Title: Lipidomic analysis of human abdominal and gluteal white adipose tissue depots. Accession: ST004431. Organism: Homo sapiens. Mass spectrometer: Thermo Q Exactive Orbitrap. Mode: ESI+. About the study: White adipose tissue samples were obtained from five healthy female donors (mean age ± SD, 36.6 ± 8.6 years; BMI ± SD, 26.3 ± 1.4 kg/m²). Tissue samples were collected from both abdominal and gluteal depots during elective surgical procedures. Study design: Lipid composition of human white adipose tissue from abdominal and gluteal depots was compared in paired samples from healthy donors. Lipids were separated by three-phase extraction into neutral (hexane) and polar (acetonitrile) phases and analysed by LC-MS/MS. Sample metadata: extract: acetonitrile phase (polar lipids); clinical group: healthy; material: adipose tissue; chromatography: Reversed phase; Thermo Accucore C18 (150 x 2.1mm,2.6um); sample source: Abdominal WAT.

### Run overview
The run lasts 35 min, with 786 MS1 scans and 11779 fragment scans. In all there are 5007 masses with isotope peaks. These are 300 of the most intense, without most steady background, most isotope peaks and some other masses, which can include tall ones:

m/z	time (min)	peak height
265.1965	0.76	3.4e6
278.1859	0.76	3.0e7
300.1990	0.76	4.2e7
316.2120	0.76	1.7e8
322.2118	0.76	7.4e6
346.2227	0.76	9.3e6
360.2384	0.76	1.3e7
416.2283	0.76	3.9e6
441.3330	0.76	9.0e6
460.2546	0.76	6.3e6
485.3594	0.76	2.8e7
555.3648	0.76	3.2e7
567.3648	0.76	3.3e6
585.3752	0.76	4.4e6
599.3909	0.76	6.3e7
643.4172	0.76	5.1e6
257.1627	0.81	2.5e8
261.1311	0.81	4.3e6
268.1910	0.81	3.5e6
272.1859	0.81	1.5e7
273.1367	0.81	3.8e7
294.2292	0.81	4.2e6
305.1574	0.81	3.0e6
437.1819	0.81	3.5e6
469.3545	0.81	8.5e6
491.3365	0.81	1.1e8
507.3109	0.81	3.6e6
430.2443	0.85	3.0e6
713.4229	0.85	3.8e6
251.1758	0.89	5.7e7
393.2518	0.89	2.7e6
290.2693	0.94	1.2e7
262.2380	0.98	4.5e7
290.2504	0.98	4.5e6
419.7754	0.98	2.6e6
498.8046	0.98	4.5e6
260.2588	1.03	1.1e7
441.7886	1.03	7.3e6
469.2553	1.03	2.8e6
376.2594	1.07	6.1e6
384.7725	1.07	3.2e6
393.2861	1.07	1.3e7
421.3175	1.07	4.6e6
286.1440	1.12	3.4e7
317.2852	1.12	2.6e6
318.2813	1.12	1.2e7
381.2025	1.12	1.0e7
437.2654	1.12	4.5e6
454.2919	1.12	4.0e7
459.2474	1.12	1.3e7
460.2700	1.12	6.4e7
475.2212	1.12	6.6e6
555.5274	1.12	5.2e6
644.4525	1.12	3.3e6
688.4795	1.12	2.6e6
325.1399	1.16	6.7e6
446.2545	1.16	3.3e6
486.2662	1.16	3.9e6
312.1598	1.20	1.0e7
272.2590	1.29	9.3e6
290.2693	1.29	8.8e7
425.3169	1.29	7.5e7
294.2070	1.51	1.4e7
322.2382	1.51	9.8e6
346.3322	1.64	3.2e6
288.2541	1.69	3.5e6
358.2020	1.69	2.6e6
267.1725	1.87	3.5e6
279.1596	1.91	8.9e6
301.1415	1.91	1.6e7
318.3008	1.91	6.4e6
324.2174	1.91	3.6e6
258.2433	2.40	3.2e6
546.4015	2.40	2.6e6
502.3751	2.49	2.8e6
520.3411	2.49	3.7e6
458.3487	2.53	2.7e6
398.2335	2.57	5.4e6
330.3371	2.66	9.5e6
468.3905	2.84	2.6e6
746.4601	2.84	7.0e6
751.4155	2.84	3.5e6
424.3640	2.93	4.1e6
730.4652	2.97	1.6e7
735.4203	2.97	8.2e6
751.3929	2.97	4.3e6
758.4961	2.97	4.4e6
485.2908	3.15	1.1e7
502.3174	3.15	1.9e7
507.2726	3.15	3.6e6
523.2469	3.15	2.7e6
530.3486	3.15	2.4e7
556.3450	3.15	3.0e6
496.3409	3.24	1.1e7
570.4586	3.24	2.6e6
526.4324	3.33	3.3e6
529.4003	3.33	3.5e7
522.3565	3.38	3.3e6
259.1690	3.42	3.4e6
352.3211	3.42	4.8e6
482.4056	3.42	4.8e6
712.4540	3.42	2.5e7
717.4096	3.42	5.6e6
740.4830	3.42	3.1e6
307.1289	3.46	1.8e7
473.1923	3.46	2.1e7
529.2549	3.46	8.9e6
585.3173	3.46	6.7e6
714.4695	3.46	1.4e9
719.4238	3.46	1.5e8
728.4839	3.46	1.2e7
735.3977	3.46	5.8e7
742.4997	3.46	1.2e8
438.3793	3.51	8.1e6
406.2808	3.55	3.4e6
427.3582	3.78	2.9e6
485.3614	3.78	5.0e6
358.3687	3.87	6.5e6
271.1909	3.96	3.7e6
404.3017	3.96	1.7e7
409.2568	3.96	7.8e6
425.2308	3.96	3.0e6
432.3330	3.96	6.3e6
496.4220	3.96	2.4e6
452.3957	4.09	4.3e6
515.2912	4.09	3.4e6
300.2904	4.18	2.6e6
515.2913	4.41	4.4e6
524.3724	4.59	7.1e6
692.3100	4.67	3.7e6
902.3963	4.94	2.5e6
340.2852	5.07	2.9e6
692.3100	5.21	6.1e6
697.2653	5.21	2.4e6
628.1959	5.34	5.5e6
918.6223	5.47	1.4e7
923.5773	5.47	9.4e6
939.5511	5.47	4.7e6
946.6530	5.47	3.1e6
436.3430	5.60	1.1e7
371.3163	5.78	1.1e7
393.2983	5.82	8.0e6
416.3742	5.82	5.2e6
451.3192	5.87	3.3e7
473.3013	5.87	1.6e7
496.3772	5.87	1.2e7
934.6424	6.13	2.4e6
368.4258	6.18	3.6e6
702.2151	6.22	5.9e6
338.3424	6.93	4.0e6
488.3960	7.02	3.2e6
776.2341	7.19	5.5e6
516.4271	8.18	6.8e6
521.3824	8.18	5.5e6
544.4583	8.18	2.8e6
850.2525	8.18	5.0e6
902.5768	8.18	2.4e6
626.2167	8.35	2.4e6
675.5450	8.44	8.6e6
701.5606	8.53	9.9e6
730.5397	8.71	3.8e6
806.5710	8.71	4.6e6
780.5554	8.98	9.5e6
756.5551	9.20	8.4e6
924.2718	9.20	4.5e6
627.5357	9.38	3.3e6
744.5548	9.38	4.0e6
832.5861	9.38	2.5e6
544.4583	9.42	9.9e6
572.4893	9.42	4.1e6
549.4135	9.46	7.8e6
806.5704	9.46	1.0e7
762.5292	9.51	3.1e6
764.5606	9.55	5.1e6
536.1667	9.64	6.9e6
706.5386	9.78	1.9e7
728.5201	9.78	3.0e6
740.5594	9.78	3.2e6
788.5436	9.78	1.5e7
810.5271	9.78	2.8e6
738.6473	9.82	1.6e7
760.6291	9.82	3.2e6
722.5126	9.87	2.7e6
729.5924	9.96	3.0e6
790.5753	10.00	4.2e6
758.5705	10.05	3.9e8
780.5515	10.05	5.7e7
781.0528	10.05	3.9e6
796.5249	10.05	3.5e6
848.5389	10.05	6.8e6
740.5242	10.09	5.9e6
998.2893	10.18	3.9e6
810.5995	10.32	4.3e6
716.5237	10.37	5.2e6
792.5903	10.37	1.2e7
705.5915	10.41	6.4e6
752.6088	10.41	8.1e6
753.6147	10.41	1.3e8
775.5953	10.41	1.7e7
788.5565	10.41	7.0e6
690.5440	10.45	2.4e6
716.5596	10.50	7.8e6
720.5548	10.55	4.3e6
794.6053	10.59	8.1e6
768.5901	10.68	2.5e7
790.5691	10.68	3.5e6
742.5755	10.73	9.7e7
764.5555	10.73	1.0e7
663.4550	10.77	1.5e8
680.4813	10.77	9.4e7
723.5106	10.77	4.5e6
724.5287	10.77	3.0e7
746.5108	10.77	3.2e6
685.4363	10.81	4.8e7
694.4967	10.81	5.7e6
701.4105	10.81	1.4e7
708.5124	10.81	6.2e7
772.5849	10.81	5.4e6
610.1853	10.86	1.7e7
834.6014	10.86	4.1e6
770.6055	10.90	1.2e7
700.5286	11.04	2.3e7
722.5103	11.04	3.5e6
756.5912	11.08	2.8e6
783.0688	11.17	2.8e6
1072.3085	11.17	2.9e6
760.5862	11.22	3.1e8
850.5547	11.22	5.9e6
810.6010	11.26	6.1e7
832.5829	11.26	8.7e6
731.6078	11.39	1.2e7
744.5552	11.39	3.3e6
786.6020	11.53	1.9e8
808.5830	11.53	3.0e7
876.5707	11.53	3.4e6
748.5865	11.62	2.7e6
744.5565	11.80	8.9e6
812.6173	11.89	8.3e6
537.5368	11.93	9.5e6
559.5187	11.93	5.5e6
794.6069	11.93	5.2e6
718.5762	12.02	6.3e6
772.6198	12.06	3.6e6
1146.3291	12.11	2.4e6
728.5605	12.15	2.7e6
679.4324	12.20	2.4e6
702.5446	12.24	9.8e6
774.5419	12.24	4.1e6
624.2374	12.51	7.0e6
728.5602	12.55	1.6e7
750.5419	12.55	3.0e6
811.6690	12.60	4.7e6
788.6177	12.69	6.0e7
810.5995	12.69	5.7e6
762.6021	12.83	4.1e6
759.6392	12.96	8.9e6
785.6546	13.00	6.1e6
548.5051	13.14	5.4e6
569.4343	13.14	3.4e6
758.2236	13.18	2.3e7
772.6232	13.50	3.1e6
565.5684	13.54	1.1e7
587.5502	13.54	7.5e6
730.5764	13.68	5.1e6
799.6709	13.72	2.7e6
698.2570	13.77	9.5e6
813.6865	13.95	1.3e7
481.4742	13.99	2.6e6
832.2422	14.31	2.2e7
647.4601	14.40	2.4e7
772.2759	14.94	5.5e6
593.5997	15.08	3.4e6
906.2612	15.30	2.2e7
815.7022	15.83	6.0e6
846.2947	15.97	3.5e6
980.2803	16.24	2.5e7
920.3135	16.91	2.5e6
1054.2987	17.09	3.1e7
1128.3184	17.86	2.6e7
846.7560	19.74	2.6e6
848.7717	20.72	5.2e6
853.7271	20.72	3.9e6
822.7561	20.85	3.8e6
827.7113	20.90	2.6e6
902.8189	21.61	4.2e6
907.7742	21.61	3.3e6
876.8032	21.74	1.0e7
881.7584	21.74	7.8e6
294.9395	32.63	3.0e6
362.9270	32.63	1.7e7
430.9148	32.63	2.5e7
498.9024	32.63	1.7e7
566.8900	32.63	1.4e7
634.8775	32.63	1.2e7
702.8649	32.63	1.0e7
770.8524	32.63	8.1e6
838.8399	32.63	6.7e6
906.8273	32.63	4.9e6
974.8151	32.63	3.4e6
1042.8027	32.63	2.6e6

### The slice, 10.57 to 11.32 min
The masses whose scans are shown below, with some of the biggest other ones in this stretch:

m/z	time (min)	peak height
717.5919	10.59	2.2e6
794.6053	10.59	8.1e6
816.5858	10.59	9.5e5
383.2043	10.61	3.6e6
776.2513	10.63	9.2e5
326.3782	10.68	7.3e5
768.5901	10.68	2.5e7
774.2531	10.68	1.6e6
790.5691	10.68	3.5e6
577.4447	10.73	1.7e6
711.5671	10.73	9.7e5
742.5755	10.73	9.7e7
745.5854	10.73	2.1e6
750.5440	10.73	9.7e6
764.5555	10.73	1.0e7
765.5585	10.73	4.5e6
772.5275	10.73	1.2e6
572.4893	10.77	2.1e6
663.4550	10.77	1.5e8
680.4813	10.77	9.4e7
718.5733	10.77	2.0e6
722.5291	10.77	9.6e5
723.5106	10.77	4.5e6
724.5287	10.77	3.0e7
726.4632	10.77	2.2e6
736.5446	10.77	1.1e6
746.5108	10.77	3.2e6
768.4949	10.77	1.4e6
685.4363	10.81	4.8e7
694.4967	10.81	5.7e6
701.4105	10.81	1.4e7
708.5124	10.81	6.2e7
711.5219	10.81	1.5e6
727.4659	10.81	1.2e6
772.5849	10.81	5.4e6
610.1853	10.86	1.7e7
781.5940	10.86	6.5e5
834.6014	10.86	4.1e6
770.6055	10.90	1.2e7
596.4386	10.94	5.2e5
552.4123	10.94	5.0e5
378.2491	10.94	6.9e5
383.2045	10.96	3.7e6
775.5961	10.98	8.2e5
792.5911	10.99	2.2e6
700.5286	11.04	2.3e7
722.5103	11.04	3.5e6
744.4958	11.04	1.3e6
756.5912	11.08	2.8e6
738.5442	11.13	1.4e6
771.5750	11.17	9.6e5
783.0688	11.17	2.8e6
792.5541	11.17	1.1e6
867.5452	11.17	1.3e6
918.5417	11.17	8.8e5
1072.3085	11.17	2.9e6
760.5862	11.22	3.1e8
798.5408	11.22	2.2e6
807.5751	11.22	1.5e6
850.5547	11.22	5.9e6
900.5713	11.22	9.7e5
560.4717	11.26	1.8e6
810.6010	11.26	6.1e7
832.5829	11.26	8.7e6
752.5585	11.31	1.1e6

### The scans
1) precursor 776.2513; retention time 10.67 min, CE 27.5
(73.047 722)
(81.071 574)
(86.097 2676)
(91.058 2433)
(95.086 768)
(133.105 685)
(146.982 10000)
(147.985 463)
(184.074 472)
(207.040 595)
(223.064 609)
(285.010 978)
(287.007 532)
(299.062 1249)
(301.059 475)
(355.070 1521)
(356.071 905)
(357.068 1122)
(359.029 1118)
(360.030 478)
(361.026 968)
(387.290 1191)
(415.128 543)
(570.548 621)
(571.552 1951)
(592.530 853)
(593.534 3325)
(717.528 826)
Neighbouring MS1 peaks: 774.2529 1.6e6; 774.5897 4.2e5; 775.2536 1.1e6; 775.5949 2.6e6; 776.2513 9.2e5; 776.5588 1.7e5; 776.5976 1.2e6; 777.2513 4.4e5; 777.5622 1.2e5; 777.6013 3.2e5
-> Small ions: 95.086 C7H11+, 86.097 C5H12N+, 81.071 C6H9+. No confident formula. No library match. The spectrum may be mixed.

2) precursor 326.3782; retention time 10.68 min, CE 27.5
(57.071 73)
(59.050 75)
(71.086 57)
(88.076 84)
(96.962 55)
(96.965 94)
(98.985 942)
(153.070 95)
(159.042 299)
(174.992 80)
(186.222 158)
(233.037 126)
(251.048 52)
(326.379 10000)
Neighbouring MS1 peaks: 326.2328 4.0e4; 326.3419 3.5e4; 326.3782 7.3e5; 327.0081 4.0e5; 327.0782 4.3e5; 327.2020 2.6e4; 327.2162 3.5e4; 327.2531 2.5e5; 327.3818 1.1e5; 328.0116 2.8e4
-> Tentative composition C22H48N+.

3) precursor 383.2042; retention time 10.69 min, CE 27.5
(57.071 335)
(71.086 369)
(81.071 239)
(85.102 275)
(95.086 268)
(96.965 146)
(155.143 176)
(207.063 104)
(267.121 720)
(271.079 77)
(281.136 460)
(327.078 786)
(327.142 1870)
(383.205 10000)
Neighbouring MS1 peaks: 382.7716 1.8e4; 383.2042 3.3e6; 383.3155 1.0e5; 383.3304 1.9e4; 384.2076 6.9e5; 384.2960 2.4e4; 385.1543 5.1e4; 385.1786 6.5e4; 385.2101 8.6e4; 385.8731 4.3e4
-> Likely Tributyl citrate, CCCCOC(=O)CC(O)(CC(=O)OCCCC)C(=O)OCCCC (C18H32O7, [M+Na]+). Estimated probability 0.86. Class: Carboxylic acids and derivatives.
Peak formulas, by exact mass:
  57.071 C4H9+
  71.086 C5H11+
  81.071 C6H9+
  85.102 C6H13+
  95.086 C7H11+
  155.143 C10H19O+
  207.063 C9H12NaO4+ (loss of C9H20O3)
  267.121 C12H20NaO5+ (loss of C6H12O2)
  271.079 C10H16NaO7+ (loss of C8H16)
  281.136 C13H22NaO5+ (loss of C5H10O2)
  327.142 C14H24NaO7+ (loss of C4H8)
  383.205 C18H32NaO7+ precursor
Structure candidates for C18H32O7 [M+Na]+, most likely first:
  Tributyl citrate, CCCCOC(=O)CC(O)(CC(=O)OCCCC)C(=O)OCCCC 86%
  tris(2-methylpropyl) 2-hydroxypropane-1,2,3-tricarboxylate, CC(C)COC(=O)CC(O)(CC(=O)OCC(C)C)C(=O)OCC(C)C 6%
  other 8%

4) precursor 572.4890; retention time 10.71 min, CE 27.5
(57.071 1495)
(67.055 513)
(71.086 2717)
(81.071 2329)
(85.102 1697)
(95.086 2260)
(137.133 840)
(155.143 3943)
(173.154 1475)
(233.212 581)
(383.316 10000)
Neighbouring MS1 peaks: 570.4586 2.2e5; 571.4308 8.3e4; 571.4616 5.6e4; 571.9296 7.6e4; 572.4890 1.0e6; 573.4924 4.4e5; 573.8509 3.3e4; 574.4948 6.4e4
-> triacylglycerol; TG 30:0; C33H62O6; [M+NH4]+. Only the total of carbons and double bonds is known.
Peak formulas, by exact mass:
  57.071 C4H9+
  67.055 C5H7+
  71.086 C5H11+
  81.071 C6H9+
  85.102 C6H13+
  95.086 C7H11+
  137.133 C10H17+
  155.143 C10H19O+
  173.154 C10H21O2+
  233.212 C13H29O3+
  383.316 C23H43O4+ (loss of C10H23NO2)

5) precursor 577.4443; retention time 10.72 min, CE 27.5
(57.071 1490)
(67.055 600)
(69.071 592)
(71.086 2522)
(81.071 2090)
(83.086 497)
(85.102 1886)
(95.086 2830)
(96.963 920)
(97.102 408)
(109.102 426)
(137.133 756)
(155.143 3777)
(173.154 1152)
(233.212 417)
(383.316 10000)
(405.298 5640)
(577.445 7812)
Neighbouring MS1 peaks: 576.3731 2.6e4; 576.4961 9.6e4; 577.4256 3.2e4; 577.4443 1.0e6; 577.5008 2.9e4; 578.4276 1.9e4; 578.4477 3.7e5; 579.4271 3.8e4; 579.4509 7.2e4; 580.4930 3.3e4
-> Elutes with scan 4, and together they fit one molecule, C33H62O6, as [M+NH4]+ there and [M+Na]+ here. That would make the ion C33H62NaO6+.
Peak formulas, by exact mass:
  57.071 C4H9+
  67.055 C5H7+
  69.071 C5H9+
  71.086 C5H11+
  81.071 C6H9+
  83.086 C6H11+
  85.102 C6H13+
  95.086 C7H11+
  97.102 C7H13+
  109.102 C8H13+
  137.133 C10H17+
  155.143 C10H19O+
  173.154 C10H21O2+
  233.212 C13H29O3+
  383.316 C23H43O4+ (loss of C10H19NaO2)
  405.298 C23H42NaO4+ (loss of C10H20O2)
  577.445 C33H62NaO6+ precursor

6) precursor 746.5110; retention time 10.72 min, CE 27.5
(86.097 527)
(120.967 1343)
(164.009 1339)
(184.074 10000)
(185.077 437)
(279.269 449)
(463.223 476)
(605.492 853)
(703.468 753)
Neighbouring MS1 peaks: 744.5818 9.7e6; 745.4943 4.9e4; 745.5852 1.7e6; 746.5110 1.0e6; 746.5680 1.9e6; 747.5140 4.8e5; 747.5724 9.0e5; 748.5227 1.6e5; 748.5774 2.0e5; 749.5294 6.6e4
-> Tentative composition C41H74NNaO7P+. Estimated probability 0.72. Class: Glycerophospholipids. The spectrum may be mixed.
Peak formulas, by exact mass:
  86.097 C5H12N+
  164.009 C2H8NNaO4P+
  279.269 C19H35O+
  463.223 C23H37NaO6P+
  605.492 C39H66NaO3+ (loss of C2H8NO4P)
  703.468 C39H69NaO7P+ (loss of C2H5N)

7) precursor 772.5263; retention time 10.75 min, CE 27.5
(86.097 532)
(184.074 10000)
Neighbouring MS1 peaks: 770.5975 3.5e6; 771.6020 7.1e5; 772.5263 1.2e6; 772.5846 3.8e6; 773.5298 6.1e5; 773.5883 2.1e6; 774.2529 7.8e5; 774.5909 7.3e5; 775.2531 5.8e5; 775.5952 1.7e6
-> Tentative composition C43H76NNaO7P+. Estimated probability 0.75. Class: Glycerophospholipids. This scan alone may not settle the call. The spectrum may be mixed.
Peak formulas, by exact mass:
  86.097 C5H12N+

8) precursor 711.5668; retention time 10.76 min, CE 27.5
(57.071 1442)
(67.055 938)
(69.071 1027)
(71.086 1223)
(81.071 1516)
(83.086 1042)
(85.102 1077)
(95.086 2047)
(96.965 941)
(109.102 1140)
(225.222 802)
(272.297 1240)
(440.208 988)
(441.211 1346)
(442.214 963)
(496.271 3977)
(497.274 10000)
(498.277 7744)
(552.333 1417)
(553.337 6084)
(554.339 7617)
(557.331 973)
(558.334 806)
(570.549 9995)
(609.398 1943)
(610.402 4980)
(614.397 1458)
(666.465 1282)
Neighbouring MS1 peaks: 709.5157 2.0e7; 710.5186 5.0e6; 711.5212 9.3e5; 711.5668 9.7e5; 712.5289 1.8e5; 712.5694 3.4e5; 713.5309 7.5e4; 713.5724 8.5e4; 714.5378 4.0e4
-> Precursor loses C2H8NO4P to 570.549. Small ions: 109.102 C8H13+, 95.086 C7H11+, 85.102 C6H13+, 81.071 C6H9+. No confident formula. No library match.

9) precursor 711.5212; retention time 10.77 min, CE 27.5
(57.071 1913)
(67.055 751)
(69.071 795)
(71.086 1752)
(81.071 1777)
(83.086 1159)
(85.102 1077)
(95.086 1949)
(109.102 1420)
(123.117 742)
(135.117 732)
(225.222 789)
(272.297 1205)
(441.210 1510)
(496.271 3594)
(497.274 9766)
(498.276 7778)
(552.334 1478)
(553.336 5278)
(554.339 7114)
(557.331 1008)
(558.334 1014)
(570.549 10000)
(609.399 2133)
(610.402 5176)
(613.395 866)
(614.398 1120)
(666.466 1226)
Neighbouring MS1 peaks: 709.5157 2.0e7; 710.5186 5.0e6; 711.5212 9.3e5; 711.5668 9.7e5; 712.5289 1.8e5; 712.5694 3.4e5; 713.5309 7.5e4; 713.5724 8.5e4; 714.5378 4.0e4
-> Small ions: 135.117 C10H15+, 123.117 C9H15+, 109.102 C8H13+, 95.086 C7H11+, 85.102 C6H13+, 83.086 C6H11+. No confident formula. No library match. The spectrum may be mixed.

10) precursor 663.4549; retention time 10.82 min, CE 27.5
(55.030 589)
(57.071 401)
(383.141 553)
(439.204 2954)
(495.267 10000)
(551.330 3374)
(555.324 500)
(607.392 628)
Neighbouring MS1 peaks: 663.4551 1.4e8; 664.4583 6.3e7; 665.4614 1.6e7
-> [M+H]+ of Tris(2,4-di-tert-butylphenyl)phosphate (C42H63O4P); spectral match. CC(C)(C)c1cc(C(C)(C)C)ccc1OP(=O)(Oc1ccc(C(C)(C)C)cc1C(C)(C)C)Oc1ccc(C(C)(C)C)cc1C(C)(C)C. Compound class: Organic acids and derivatives > Organic phosphoric acids and derivatives.
Peak formulas, by exact mass:
  383.141 C22H24O4P+
  439.204 C26H32O4P+
  495.267 C30H40O4P+ (loss of C12H24)
  551.330 C34H48O4P+ (loss of C8H16)
  607.392 C38H56O4P+ (loss of C4H8)

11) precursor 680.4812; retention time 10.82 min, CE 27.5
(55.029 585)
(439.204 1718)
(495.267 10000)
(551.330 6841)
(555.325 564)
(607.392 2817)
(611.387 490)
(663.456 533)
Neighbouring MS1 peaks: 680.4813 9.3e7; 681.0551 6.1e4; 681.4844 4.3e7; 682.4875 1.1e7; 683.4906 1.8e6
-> Comes out with scan 10, and together they fit one molecule, C42H63O4P, as [M+H]+ there and [M+NH4]+ here. [M+NH4]+ of C42H63O4P; a weak lead is Tris(2,4-di-tert-butylphenyl)phosphate, CC(C)(C)c1ccc(OP(=O)(Oc2ccc(C(C)(C)C)cc2C(C)(C)C)Oc2ccc(C(C)(C)C)cc2C(C)(C)C)c(C(C)(C)C)c1 or something close to it. Estimated probability 0.64. Class: Organic phosphoric acids and derivatives.
Peak formulas, by exact mass:
  439.204 C26H32O4P+
  495.267 C30H40O4P+ (loss of C12H27N)
  551.330 C34H48O4P+ (loss of C8H19N)
  607.392 C38H56O4P+ (loss of C4H11N)
  663.456 C42H64O4P+ (loss of NH3)
Structure candidates for C42H63O4P [M+NH4]+, most likely first:
  Tris(2,4-di-tert-butylphenyl)phosphate, CC(C)(C)c1ccc(OP(=O)(Oc2ccc(C(C)(C)C)cc2C(C)(C)C)Oc2ccc(C(C)(C)C)cc2C(C)(C)C)c(C(C)(C)C)c1 41%
  other 59%

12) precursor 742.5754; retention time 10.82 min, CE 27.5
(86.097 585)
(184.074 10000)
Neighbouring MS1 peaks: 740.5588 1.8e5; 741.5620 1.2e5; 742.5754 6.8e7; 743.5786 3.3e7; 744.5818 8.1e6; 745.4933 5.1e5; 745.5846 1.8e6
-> Probably PC O-34:3, C42H80NO7P, as [M+H]+. Estimated probability 0.86.
Peak formulas, by exact mass:
  86.097 C5H12N+
  184.074 C5H15NO4P+

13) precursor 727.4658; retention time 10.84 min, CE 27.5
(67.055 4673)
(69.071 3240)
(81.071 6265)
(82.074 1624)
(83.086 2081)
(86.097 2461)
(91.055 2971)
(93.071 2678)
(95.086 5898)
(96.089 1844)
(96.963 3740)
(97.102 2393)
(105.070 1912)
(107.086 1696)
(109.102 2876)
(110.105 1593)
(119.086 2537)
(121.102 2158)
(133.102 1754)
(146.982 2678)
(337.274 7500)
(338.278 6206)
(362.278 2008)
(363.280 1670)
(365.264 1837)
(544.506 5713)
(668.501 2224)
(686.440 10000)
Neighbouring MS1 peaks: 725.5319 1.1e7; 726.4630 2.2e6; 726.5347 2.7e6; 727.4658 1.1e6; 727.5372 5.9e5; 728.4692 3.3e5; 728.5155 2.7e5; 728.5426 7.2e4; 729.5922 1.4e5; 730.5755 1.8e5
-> Small ions: 133.102 C10H13+, 121.102 C9H13+, 119.086 C9H11+, 109.102 C8H13+, 107.086 C8H11+, 105.070 C8H9+, 97.102 C7H13+, 95.086 C7H11+, 93.071 C7H9+, 91.055 C7H7+, 86.097 C5H12N+, 83.086 C6H11+, 81.071 C6H9+. Possible markers: 91.055 (benzyl or tropylium), 86.097 (leucine or isoleucine immonium). No confident formula. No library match.

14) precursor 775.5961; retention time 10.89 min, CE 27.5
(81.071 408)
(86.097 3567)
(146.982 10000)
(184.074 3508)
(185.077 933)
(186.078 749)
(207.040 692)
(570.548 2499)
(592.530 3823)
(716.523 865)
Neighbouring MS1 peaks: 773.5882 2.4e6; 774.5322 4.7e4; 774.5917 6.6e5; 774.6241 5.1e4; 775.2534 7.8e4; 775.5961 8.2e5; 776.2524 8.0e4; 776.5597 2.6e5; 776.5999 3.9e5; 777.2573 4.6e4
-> Ion formula C42H84N2O8P+; adduct and structure open. This ion alone may not settle the call. Estimated probability 0.95.
Peak formulas, by exact mass:
  81.071 C6H9+
  86.097 C5H12N+
  184.074 C5H15NO4P+
  207.040 C9H7N2O4+
  570.548 C35H72NO4+
  592.530 C37H70NO4+ (loss of C5H14NO4P)
  716.523 C39H75NO8P+ (loss of C3H9N)

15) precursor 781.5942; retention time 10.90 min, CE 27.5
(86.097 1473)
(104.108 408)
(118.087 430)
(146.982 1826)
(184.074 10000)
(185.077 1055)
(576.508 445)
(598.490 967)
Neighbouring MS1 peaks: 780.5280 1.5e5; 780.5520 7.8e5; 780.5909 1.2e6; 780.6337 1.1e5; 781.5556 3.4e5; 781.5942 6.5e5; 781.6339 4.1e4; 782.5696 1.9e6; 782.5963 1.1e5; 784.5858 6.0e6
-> Tentative composition C45H83NO7P+.

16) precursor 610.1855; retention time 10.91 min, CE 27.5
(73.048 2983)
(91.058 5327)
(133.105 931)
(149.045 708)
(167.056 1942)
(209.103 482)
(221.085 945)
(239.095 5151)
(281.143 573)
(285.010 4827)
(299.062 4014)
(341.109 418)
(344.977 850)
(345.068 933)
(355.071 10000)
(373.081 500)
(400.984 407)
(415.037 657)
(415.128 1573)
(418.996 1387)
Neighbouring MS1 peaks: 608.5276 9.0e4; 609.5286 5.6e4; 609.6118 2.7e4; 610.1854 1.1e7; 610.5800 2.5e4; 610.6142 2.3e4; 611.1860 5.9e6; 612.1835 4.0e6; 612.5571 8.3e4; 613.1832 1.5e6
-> Likely siloxane background ion. Estimated probability 0.95.

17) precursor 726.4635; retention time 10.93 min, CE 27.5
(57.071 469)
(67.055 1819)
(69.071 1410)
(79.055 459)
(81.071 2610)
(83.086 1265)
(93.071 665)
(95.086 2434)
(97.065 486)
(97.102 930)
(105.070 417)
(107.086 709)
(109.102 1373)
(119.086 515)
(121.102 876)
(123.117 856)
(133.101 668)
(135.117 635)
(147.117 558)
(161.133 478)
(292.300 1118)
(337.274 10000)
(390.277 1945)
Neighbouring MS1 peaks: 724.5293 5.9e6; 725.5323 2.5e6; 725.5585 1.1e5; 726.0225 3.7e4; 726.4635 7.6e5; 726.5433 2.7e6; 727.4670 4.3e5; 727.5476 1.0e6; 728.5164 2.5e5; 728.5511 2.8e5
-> Small ions: 147.117 C11H15+, 135.117 C10H15+, 133.101 C10H13+, 123.117 C9H15+, 121.102 C9H13+, 119.086 C9H11+, 109.102 C8H13+, 107.086 C8H11+, 97.102 C7H13+, 95.086 C7H11+, 93.071 C7H9+, 83.086 C6H11+, 81.071 C6H9+. Formula candidates: C35H68NO14+ 0.28. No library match. The spectrum may be mixed.

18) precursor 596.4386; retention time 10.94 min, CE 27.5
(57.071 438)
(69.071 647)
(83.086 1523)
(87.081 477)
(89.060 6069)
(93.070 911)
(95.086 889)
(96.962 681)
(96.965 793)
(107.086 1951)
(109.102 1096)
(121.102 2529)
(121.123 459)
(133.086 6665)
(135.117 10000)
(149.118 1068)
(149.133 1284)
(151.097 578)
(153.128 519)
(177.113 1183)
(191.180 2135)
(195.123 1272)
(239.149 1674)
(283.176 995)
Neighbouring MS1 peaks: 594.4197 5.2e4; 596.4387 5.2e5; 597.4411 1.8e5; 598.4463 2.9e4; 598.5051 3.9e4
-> Tentative composition C30H62NO10+. Estimated probability 0.52.
Peak formulas, by exact mass:
  57.071 C4H9+
  69.071 C5H9+
  83.086 C6H11+
  87.081 C5H11O+
  89.060 C4H9O2+
  93.070 C7H9+
  95.086 C7H11+
  107.086 C8H11+
  109.102 C8H13+
  121.102 C9H13+
  133.086 C6H13O3+
  135.117 C10H15+
  149.118 C7H17O3+
  149.133 C11H17+
  151.097 C6H15O4+
  153.128 C10H17O+
  177.113 C8H17O4+
  191.180 C14H23+
  195.123 C8H19O5+
  239.149 C10H23O6+
  283.176 C12H27O7+

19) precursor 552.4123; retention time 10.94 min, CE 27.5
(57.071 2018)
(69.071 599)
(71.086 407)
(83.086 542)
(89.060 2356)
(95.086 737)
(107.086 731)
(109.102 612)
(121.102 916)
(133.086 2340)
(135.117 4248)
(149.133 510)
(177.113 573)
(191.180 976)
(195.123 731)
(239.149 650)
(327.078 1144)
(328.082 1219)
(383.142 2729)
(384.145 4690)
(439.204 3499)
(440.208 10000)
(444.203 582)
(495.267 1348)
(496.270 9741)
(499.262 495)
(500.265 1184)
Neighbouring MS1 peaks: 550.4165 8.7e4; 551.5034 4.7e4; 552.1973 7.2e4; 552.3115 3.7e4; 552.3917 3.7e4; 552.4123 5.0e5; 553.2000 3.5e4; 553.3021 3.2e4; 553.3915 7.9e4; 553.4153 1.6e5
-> Tentative composition C28H58NO9+. The call may need more than this one scan. Some main peaks are unassigned, so the spectrum may be mixed.

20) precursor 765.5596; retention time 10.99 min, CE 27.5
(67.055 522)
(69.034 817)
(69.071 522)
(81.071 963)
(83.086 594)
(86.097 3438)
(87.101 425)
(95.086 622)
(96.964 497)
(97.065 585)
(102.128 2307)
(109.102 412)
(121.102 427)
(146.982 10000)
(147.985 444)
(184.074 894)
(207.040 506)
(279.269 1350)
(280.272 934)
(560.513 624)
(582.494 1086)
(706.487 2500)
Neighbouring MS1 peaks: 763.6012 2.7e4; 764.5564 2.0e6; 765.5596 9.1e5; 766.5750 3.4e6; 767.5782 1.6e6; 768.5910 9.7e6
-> Probably PC O-34:3, C42H80NO7P, as [M+Na]+. What was isolated is the M+1 isotope of that ion. Estimated probability 0.78.

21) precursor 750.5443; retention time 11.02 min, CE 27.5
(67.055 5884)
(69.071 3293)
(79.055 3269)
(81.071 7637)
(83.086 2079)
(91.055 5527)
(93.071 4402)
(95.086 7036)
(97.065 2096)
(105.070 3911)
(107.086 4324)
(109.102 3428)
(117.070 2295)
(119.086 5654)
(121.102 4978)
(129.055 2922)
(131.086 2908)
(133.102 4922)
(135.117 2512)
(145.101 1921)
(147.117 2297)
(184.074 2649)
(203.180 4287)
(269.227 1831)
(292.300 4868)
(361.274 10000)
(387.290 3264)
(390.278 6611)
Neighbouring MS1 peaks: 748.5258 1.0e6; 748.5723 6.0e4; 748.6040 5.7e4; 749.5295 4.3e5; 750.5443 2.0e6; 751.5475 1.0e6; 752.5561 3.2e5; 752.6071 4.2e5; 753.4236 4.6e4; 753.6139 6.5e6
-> [M+H]+ of C43H76NO7P. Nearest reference: PE O-38:6; the fit is partial. Compound class: ether phosphatidylethanolamine.
Peak formulas, by exact mass:
  67.055 C5H7+
  79.055 C6H7+
  81.071 C6H9+
  83.086 C6H11+
  91.055 C7H7+
  93.071 C7H9+
  95.086 C7H11+
  97.065 C6H9O+
  105.070 C8H9+
  107.086 C8H11+
  109.102 C8H13+
  117.070 C9H9+
  119.086 C9H11+
  121.102 C9H13+
  129.055 C6H9O3+
  131.086 C10H11+
  133.102 C10H13+
  135.117 C10H15+
  145.101 C11H13+
  203.180 C15H23+
  269.227 C20H29+
  292.300 C20H38N+
  361.274 C23H37O3+
  387.290 C25H39O3+
  390.278 C20H41NO4P+

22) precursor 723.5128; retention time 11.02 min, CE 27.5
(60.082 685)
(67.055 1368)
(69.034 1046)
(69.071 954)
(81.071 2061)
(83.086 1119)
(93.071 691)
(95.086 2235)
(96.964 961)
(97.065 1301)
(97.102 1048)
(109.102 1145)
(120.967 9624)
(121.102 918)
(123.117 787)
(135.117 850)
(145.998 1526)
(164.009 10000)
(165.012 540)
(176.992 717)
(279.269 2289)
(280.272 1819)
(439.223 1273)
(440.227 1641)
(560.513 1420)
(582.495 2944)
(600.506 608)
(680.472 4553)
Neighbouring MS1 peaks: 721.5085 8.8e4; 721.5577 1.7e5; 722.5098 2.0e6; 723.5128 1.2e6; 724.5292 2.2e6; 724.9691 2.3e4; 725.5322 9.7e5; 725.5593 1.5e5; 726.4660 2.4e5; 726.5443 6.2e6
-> A weak lead: PE O-34:3, C39H74NO7P, [M+Na]+. What was isolated is the M+1 isotope of that ion. Estimated probability 0.55.

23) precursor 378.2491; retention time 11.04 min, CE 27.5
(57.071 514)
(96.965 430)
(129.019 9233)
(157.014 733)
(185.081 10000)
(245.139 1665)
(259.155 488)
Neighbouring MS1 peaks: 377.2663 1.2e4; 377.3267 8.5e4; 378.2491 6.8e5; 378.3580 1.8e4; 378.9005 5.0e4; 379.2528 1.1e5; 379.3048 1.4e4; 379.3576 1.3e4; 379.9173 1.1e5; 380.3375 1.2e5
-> Likely Tributyl citrate, CCCCOC(=O)CC(O)(CC(=O)OCCCC)C(=O)OCCCC (C18H32O7, [M+NH4]+). Estimated probability 0.73.
Peak formulas, by exact mass:
  57.071 C4H9+
  129.019 C5H5O4+
  157.014 C6H5O5+
  185.081 C9H13O4+
  245.139 C12H21O5+ (loss of C6H15NO2)
  259.155 C13H23O5+ (loss of C5H13NO2)
Structure candidates for C18H32O7 [M+NH4]+, most likely first:
  Tributyl citrate, CCCCOC(=O)CC(O)(CC(=O)OCCCC)C(=O)OCCCC 73%
  tris(2-methylpropyl) 2-hydroxypropane-1,2,3-tricarboxylate, CC(C)COC(=O)CC(O)(CC(=O)OCC(C)C)C(=O)OCC(C)C 5%
  dibutyl 2-(1-butylperoxyethenyl)-2-hydroxybutanedioate, C=C(OOCCCC)C(O)(CC(=O)OCCCC)C(=O)OCCCC 3%
  other 19%

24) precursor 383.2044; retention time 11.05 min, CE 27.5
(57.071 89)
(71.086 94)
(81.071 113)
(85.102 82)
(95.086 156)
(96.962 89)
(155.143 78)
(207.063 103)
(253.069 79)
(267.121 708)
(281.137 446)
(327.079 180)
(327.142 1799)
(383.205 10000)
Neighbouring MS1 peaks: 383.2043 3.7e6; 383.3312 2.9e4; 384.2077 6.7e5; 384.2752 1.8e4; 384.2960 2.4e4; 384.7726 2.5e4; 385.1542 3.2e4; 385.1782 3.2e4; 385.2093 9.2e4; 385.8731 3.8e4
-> Likely Tributyl citrate, CCCCOC(=O)CC(O)(CC(=O)OCCCC)C(=O)OCCCC (C18H32O7, [M+Na]+). Estimated probability 0.89.
Peak formulas, by exact mass:
  57.071 C4H9+
  71.086 C5H11+
  81.071 C6H9+
  85.102 C6H13+
  95.086 C7H11+
  155.143 C10H19O+
  207.063 C9H12NaO4+ (loss of C9H20O3)
  253.069 C10H14NaO6+ (loss of C8H18O)
  267.121 C12H20NaO5+ (loss of C6H12O2)
  281.137 C13H22NaO5+ (loss of C5H10O2)
  327.142 C14H24NaO7+ (loss of C4H8)
  383.205 C18H32NaO7+ precursor
Structure candidates for C18H32O7 [M+Na]+, most likely first:
  Tributyl citrate, CCCCOC(=O)CC(O)(CC(=O)OCCCC)C(=O)OCCCC 89%
  tris(2-methylpropyl) 2-hydroxypropane-1,2,3-tricarboxylate, CC(C)COC(=O)CC(O)(CC(=O)OCC(C)C)C(=O)OCC(C)C 6%
  other 5%

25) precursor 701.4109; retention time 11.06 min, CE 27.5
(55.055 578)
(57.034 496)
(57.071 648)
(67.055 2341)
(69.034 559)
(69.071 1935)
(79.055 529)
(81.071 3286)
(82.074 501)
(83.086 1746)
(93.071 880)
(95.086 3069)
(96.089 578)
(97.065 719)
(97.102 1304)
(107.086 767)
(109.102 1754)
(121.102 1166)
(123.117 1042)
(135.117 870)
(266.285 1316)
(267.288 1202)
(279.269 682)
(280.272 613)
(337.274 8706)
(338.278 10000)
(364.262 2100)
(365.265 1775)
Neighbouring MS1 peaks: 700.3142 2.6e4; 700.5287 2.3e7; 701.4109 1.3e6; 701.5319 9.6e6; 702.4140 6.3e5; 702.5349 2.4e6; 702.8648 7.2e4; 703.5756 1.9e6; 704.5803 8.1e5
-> This mass peaks at the same time as that of scan 10, and the two masses fit one molecule, C42H63O4P, as [M+H]+ there and [M+K]+ here. The ion is then C42H63KO4P+.

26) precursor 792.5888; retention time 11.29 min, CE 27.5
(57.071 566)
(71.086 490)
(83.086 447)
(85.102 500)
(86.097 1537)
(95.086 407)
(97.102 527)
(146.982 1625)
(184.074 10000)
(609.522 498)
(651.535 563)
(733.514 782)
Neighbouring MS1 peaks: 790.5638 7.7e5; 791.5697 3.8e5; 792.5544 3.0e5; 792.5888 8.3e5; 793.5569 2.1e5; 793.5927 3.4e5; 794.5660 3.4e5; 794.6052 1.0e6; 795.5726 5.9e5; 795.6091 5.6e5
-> Probably PC O-38:6, C46H82NO7P, as [M+H]+. Estimated probability 0.89.
Peak formulas, by exact mass:
  57.071 C4H9+
  71.086 C5H11+
  83.086 C6H11+
  85.102 C6H13+
  86.097 C5H12N+
  95.086 C7H11+
  97.102 C7H13+
  184.074 C5H15NO4P+
  609.522 C34H74O6P+ (loss of C12H9NO)

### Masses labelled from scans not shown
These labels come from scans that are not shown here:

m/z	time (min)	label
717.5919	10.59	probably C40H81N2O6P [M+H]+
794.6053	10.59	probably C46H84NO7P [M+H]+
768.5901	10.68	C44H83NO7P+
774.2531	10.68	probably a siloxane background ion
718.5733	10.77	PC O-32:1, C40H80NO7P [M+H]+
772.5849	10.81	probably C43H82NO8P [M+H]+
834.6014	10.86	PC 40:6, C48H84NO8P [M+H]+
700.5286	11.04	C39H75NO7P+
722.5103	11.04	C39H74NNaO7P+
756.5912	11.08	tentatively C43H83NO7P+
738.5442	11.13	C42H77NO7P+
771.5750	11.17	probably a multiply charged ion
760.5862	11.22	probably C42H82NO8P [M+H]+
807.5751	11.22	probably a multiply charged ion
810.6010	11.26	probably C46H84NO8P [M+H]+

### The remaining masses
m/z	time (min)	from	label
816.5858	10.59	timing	probably [M+Na]+ of the molecule that gives 794.6053 (C46H84NO7P)
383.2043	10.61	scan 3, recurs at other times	likely Tributyl citrate, C18H32O7 [M+Na]+, usually a lab contaminant (perhaps background, or a peak's tail)
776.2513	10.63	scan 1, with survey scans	probably an isotope peak of 774.2531
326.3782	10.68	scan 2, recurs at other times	tentatively C22H48N+ (perhaps background, or a peak's tail)
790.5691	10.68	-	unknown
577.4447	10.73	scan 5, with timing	probably [M+Na]+ of the molecule that gives 572.4893 (TG 30:0)
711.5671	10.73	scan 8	unknown
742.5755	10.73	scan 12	likely PC O-34:3, C42H80NO7P [M+H]+
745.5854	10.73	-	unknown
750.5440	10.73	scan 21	tentatively PE O-38:6 or an isomer, C43H76NO7P [M+H]+
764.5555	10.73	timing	probably [M+Na]+ of the molecule that gives 742.5755 (likely PC O-34:3)
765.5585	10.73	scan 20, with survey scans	probably an isotope peak of 764.5555
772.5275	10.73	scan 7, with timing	probably [M+Na]+ of the molecule that gives 750.5440 (tentatively PE O-38:6 or an isomer)
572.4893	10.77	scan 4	TG 30:0, C33H62O6 [M+NH4]+
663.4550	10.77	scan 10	putatively Tris(2,4-di-tert-butylphenyl)phosphate, C42H63O4P [M+H]+, usually a lab contaminant
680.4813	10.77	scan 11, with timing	probably [M+NH4]+ of the molecule that gives 663.4550 (putatively Tris(2,4-di-tert-butylphenyl)phosphate), usually a lab contaminant
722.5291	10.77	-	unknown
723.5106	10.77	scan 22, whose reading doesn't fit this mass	unknown
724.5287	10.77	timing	probably [M+H]+ of the molecule that gives 746.5108 (tentatively C41H74NO7P)
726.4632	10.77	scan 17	unknown
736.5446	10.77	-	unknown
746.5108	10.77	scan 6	tentatively C41H74NNaO7P+ (the spectrum may be mixed), which with 724.5287 and 768.4949 fits [M+Na]+ of C41H74NO7P
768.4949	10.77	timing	probably [M+2Na-H]+ of the molecule that gives 746.5108 (tentatively C41H74NO7P)
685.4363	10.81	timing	probably [M+Na]+ of the molecule that gives 663.4550 (putatively Tris(2,4-di-tert-butylphenyl)phosphate), usually a lab contaminant
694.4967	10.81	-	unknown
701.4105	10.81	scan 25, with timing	probably [M+K]+ of the molecule that gives 663.4550 (putatively Tris(2,4-di-tert-butylphenyl)phosphate), usually a lab contaminant
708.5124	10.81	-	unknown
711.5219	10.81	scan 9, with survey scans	probably an isotope peak of 708.5124
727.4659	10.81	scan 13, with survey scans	probably an isotope peak of 726.4632
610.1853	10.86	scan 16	probably a siloxane background ion
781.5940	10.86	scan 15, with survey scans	probably an isotope peak of 780.5904
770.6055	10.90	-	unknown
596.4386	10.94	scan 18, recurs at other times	tentatively C30H62NO10+ (perhaps background, or a peak's tail)
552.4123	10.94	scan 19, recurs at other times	tentatively C28H58NO9+ (the spectrum may be mixed) (perhaps background, or a peak's tail)
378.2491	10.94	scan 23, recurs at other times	likely Tributyl citrate, C18H32O7 [M+NH4]+, usually a lab contaminant (perhaps background, or a peak's tail)
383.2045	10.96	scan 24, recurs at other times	likely Tributyl citrate, C18H32O7 [M+Na]+, usually a lab contaminant (perhaps background, or a peak's tail)
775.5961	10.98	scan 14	probably C42H84N2O8P+
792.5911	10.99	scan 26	likely PC O-38:6, C46H82NO7P [M+H]+
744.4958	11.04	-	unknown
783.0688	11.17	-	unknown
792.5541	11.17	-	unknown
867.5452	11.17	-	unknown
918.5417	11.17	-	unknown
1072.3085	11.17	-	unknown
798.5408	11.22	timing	probably [M+K]+ of the molecule that gives 760.5862 (C42H82NO8P)
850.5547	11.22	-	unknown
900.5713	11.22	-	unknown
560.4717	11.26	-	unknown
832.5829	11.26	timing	probably [M+Na]+ of the molecule that gives 810.6010 (C46H84NO8P)
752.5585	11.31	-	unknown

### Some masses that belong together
- At 10.59 min, 2 masses probably come from one molecule, C46H84NO7P: 794.6053 [M+H]+ and 816.5858 [M+Na]+.
- At 10.73 min, 2 masses probably come from one molecule, likely PC O-34:3 (C42H80NO7P): 742.5755 [M+H]+ and 764.5555 [M+Na]+.
- At 10.73 min, 2 masses probably come from one molecule, tentatively PE O-38:6 or an isomer (C43H76NO7P): 750.5440 [M+H]+ and 772.5275 [M+Na]+.
- At 10.77 min, 4 masses probably come from one molecule, putatively Tris(2,4-di-tert-butylphenyl)phosphate (C42H63O4P), usually a lab contaminant: 663.4550 [M+H]+, 685.4363 [M+Na]+, 680.4813 [M+NH4]+ and 701.4105 [M+K]+.
- At 10.77 min, 2 masses probably come from one molecule, TG 30:0 (C33H62O6): 572.4893 [M+NH4]+ and 577.4447 [M+Na]+.
- At 10.77 min, 3 masses probably come from one molecule, C41H74NO7P: 746.5108 [M+Na]+, 724.5287 [M+H]+ and 768.4949 [M+2Na-H]+.
- At 11.22 min, 2 masses probably come from one molecule, C42H82NO8P: 760.5862 [M+H]+ and 798.5408 [M+K]+.
- At 11.26 min, 2 masses probably come from one molecule, C46H84NO8P: 810.6010 [M+H]+ and 832.5829 [M+Na]+.